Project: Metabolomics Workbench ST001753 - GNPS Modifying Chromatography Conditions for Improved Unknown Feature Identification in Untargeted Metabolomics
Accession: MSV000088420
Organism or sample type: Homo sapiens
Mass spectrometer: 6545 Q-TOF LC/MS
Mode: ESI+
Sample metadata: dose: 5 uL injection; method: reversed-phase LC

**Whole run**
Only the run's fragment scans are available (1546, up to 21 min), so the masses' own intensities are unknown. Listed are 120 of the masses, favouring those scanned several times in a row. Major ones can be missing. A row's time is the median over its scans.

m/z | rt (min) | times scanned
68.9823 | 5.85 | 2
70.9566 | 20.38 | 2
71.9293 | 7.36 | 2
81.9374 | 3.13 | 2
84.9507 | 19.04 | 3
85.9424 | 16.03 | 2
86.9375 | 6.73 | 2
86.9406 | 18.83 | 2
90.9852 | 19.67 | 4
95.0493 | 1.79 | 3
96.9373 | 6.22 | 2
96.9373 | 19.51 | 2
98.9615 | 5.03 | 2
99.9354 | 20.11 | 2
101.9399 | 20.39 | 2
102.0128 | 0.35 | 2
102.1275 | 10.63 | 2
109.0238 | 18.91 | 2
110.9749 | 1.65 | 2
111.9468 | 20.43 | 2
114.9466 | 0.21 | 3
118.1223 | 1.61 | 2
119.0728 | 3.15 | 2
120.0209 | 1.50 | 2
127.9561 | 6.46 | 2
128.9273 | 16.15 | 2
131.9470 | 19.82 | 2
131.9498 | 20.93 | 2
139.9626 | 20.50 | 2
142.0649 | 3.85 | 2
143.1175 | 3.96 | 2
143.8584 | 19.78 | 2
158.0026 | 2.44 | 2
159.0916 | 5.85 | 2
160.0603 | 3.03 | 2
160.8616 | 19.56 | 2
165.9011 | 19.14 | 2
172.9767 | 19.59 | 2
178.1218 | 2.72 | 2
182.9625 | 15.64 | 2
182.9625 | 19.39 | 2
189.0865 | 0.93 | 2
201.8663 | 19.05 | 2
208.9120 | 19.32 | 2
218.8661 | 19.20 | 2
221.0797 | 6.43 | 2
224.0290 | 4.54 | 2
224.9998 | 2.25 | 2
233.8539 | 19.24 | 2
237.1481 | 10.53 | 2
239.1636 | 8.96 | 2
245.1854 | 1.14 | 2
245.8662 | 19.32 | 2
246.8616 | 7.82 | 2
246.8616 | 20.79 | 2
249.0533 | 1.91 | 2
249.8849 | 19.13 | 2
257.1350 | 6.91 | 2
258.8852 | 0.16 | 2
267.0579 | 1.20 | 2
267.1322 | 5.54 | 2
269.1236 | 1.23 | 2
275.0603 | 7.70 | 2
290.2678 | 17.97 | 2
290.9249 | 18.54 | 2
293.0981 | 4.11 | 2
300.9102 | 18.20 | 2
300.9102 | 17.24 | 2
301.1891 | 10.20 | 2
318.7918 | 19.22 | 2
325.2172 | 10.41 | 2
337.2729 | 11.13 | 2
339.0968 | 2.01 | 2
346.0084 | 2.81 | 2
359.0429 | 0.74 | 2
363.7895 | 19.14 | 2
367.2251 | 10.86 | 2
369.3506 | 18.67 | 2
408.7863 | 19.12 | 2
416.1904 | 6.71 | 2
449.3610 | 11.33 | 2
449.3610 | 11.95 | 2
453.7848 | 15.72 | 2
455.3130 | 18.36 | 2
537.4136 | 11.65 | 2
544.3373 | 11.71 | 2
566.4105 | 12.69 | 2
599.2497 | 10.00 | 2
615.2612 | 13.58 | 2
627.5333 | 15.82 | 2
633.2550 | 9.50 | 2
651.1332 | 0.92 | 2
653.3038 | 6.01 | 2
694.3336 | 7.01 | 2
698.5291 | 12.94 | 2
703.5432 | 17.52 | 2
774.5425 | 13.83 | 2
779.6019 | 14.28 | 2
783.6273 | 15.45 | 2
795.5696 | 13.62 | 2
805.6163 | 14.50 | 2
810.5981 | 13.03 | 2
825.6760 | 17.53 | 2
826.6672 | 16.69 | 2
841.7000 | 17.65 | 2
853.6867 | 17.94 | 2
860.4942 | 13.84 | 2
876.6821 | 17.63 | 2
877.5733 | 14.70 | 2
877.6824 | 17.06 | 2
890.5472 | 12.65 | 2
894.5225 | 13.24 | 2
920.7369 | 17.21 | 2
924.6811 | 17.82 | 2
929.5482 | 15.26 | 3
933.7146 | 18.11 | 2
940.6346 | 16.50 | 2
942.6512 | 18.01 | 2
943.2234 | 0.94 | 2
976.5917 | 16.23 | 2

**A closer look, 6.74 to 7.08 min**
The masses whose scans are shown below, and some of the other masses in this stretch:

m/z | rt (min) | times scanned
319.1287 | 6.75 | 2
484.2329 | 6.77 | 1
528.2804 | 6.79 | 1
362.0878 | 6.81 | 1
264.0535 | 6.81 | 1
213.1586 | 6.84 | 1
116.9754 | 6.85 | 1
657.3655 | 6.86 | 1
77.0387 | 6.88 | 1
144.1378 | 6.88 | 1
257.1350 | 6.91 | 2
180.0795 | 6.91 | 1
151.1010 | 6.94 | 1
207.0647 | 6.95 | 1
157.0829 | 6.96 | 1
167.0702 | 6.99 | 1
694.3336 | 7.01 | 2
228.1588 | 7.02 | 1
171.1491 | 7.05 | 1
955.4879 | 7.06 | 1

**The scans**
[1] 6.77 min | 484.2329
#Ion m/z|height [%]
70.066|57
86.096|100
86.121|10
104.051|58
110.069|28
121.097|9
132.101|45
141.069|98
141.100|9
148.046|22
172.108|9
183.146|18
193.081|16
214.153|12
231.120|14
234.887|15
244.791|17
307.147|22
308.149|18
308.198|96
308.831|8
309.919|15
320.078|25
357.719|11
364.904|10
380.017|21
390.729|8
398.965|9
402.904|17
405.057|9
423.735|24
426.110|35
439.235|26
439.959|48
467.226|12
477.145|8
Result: Likely CN(CC=CC#CC(C)(C)COC1OC(C(=O)O)C(O)C(O)C1O)Cc1cccc2ccccc12 or a close isomer (C27H33NO7, [M+H]+). (p = 0.71).
Fragment ions:
  467.226 = C27H33NO6+•
  439.235 = C26H33NO5+•
  308.198 = C21H26NO+
  308.149 = C16H22NO5+
  307.147 = C24H19+
  231.120 = C11H19O5+
  141.069 = C11H9+
  132.101 = C6H14NO2+
  86.096 = C5H12N+
  70.066 = C4H8N+

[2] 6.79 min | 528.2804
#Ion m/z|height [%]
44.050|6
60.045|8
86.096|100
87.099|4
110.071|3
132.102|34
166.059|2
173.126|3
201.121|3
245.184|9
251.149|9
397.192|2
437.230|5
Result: Low-mass fragments fit 132.102 C6H14NO2+, 86.096 C5H12N+, 60.045 C2H6NO+, 44.050 C2H6N+.

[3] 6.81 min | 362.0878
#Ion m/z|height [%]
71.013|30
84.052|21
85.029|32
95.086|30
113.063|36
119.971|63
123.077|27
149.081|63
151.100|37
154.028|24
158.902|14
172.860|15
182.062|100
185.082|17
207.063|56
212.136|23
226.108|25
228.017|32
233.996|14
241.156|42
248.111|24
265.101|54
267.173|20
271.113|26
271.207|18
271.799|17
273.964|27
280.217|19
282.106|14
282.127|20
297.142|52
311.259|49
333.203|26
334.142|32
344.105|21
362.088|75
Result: Tentatively topiramate, CC1(C)OC2COC3(COS(N)(=O)=O)OC(C)(C)OC3C2O1 or a related isomer (C12H21NO8S, [M+Na]+). (p = 0.61).
Fragment ions:
  362.088 = C12H21NNaO8S+ precursor
  271.113 = C11H20NaO6+ (loss of CHNO2S)
  265.101 = C12H18NaO5+ (loss of H3NO3S)
  248.111 = C10H18NO6+
  228.017 = C5H10NO7S+
  226.108 = C8H20NO4S+
  185.082 = C12H11NO+•
  182.062 = C9H12NOS+
  123.077 = C6H12NaO+
  95.086 = C7H11+
  85.029 = C4H5O2+
  71.013 = C3H3O2+

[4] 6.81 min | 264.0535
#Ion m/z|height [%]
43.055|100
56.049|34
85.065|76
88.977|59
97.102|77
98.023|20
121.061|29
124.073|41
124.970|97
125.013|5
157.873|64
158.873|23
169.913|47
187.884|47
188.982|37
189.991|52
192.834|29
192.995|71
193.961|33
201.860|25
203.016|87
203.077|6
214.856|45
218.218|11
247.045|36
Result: Low-mass fragments fit 98.023 C4H4NO2+, 97.102 C7H13+, 85.065 C5H9O+, 56.049 C3H6N+, 43.055 C3H7+.

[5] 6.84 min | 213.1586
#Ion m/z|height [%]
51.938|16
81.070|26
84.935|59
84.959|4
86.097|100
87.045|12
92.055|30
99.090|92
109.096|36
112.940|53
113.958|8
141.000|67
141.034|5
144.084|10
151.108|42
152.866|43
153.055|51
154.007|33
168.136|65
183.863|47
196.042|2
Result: Mass differences fit CH3NO to 168.136. Low-mass fragments fit 99.090 C5H11N2+, 87.045 C4H7O2+, 86.097 C5H12N+, 81.070 C6H9+.

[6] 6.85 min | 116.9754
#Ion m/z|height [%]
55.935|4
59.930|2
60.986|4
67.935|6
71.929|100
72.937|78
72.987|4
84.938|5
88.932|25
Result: Likely inorganic or metal-containing ion. (p = 0.80)

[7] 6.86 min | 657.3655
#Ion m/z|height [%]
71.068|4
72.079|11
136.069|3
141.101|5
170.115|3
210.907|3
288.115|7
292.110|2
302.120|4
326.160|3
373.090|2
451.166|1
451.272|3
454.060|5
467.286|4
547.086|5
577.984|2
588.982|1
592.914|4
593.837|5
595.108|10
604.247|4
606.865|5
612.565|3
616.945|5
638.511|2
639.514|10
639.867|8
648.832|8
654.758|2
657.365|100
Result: Ion formula probably C28H58NaO15+. This ion alone may not settle the call.

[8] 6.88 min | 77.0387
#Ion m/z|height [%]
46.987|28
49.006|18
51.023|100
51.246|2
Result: Ion formula probably C6H5+. (p = 0.81).
Fragment ions:
  51.023 = C4H3+ (loss of C2H2)
  49.006 = C4H+ (loss of C2H4)

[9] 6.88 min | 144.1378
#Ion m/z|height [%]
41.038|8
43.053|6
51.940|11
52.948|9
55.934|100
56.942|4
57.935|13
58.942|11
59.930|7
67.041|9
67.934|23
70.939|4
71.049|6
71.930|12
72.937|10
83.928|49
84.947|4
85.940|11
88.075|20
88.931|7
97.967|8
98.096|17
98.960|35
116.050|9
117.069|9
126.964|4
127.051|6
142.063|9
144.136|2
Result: Mass differences fit C2H6O to 98.096, C4H8 to 88.075. Low-mass fragments fit 98.096 C6H12N+, 88.075 C4H10NO+, 43.053 C3H7+, 41.038 C3H5+.

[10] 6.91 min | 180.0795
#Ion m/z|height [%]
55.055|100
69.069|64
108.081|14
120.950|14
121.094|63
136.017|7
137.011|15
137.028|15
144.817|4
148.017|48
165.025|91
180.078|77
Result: Low-mass fragments fit 69.069 C5H9+.

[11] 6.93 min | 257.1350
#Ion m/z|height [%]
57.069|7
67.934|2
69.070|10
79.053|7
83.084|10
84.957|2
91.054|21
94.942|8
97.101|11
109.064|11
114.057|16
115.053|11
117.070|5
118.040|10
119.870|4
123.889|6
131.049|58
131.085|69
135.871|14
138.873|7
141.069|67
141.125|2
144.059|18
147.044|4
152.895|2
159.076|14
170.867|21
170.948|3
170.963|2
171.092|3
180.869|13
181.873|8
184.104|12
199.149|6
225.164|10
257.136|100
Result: Low-mass fragments fit 141.069 C11H9+, 131.085 C10H11+, 117.070 C9H9+, 115.053 C9H7+, 97.101 C7H13+, 91.054 C7H7+, 83.084 C6H11+, 69.070 C5H9+, 57.069 C4H9+.

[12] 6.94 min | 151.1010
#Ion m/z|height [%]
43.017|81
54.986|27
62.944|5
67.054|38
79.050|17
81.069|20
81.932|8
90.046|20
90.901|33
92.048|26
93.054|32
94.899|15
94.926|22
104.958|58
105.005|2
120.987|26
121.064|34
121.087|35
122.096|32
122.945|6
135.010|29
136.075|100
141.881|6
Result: No confident match or formula.

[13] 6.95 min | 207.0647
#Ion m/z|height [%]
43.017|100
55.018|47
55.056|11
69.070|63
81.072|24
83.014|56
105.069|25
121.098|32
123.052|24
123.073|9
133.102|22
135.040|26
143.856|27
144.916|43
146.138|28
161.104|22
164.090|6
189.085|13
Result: Ion formula probably C11H11O4+.

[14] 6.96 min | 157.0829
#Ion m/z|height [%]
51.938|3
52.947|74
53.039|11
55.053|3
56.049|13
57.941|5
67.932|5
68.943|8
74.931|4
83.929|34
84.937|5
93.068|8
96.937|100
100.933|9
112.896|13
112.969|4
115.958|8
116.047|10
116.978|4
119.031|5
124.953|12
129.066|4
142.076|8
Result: Likely inorganic or metal-containing ion. (p = 0.80)

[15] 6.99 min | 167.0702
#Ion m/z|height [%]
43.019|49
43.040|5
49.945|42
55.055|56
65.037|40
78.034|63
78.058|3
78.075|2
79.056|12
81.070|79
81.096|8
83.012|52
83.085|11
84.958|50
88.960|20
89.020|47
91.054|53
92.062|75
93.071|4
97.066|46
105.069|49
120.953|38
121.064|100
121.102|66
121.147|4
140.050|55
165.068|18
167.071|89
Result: Tentative formulas, best first: C9H11O3+ 0.89. If right, neutral C9H10O3, [M+H]+. If C9H11O3+: fragments: 121.064 C8H9O+, 105.069 C8H9+, 91.054 C7H7+, 83.085 C6H11+, 83.012 C4H3O2+, 81.070 C6H9+, 65.037 C5H5+, 55.055 C4H7+. Mass differences fit CH2O2 to 121.064, C3H2O3 to 81.070.

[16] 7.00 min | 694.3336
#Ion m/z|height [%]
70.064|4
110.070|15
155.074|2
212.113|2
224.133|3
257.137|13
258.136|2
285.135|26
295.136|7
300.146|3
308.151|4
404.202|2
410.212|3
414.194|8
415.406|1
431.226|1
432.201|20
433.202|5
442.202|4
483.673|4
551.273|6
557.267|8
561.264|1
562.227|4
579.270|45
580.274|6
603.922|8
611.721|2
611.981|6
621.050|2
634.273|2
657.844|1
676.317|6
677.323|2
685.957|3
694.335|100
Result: C38H44N7O6+; most likely C38H43N7O6 as [M+H]+. No structure assigned. (p = 0.95). Class: Polypeptides.
Fragment ions:
  694.335 = C38H44N7O6+ precursor
  676.317 = C38H42N7O5+ (loss of H2O)
  634.273 = C35H36N7O5+ (loss of C3H8O)
  562.227 = C34H32N3O5+
  432.201 = C24H26N5O3+
  414.194 = C29H24N3+
  300.146 = C20H18N3+
  224.133 = C6H18N5O4+
  110.070 = C5H8N3+
  70.064 = C4H8N+

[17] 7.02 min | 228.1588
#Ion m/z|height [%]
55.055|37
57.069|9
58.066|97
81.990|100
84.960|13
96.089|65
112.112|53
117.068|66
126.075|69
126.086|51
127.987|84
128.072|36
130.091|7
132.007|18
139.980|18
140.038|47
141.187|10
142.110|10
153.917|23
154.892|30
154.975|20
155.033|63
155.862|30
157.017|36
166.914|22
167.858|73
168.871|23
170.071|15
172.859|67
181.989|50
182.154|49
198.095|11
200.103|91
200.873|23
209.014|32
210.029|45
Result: Ion formula probably C12H22NO3+. Much of the strong signal is not assigned to this ion.

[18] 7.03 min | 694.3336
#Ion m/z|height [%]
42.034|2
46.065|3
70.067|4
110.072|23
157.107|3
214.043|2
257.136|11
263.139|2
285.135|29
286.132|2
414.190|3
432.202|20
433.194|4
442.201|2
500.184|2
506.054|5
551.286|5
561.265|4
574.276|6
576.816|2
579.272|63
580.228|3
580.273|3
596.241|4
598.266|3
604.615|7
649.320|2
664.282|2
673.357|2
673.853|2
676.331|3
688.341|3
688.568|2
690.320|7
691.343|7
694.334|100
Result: C38H44N7O6+; most likely C38H43N7O6 as [M+H]+. No structure assigned. (p = 0.92). Class: Polypeptides. A better scan would help confirm this.
Fragment ions:
  694.334 = C38H44N7O6+ precursor
  596.241 = C35H30N7O3+
  433.194 = C23H25N6O3+
  157.107 = C6H13N4O+
  46.065 = C2H8N+

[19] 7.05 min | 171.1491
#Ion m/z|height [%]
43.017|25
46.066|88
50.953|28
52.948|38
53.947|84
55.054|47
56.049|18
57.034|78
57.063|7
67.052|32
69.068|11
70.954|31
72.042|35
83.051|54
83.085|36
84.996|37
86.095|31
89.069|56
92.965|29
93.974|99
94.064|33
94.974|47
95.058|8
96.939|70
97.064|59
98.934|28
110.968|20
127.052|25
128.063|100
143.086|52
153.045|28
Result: Ion formula probably C9H19N2O+. Much of the strong signal is not assigned to this ion.

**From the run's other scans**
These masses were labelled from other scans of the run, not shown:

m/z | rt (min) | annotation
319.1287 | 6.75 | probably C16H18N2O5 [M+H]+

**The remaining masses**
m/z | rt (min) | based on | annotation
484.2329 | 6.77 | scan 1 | likely CN(CC=CC#CC(C)(C)COC1OC(C(=O)O)C(O)C(O)C1O)Cc1cccc2ccccc12 or an isomer, C27H33NO7 [M+H]+
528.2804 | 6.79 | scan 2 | unknown
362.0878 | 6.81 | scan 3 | tentatively topiramate or an isomer, C12H21NO8S [M+Na]+
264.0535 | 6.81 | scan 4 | unknown
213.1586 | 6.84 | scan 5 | unknown
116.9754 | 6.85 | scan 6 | probably an inorganic or metal-containing ion
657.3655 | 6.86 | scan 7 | tentatively C28H58NaO15+
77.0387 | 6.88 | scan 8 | tentatively C6H5+
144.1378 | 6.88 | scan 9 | unknown
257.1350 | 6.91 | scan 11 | unknown
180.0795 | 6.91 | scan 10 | unknown
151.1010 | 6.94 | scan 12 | unknown
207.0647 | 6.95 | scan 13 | tentatively C11H11O4+
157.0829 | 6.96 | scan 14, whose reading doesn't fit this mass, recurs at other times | unknown (perhaps background, or a peak's tail)
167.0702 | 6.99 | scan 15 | unknown
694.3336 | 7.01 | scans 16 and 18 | probably C38H43N7O6 [M+H]+
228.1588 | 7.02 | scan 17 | tentatively C12H22NO3+ (the spectrum may be mixed)
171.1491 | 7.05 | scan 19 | tentatively C9H19N2O+ (the spectrum may be mixed)
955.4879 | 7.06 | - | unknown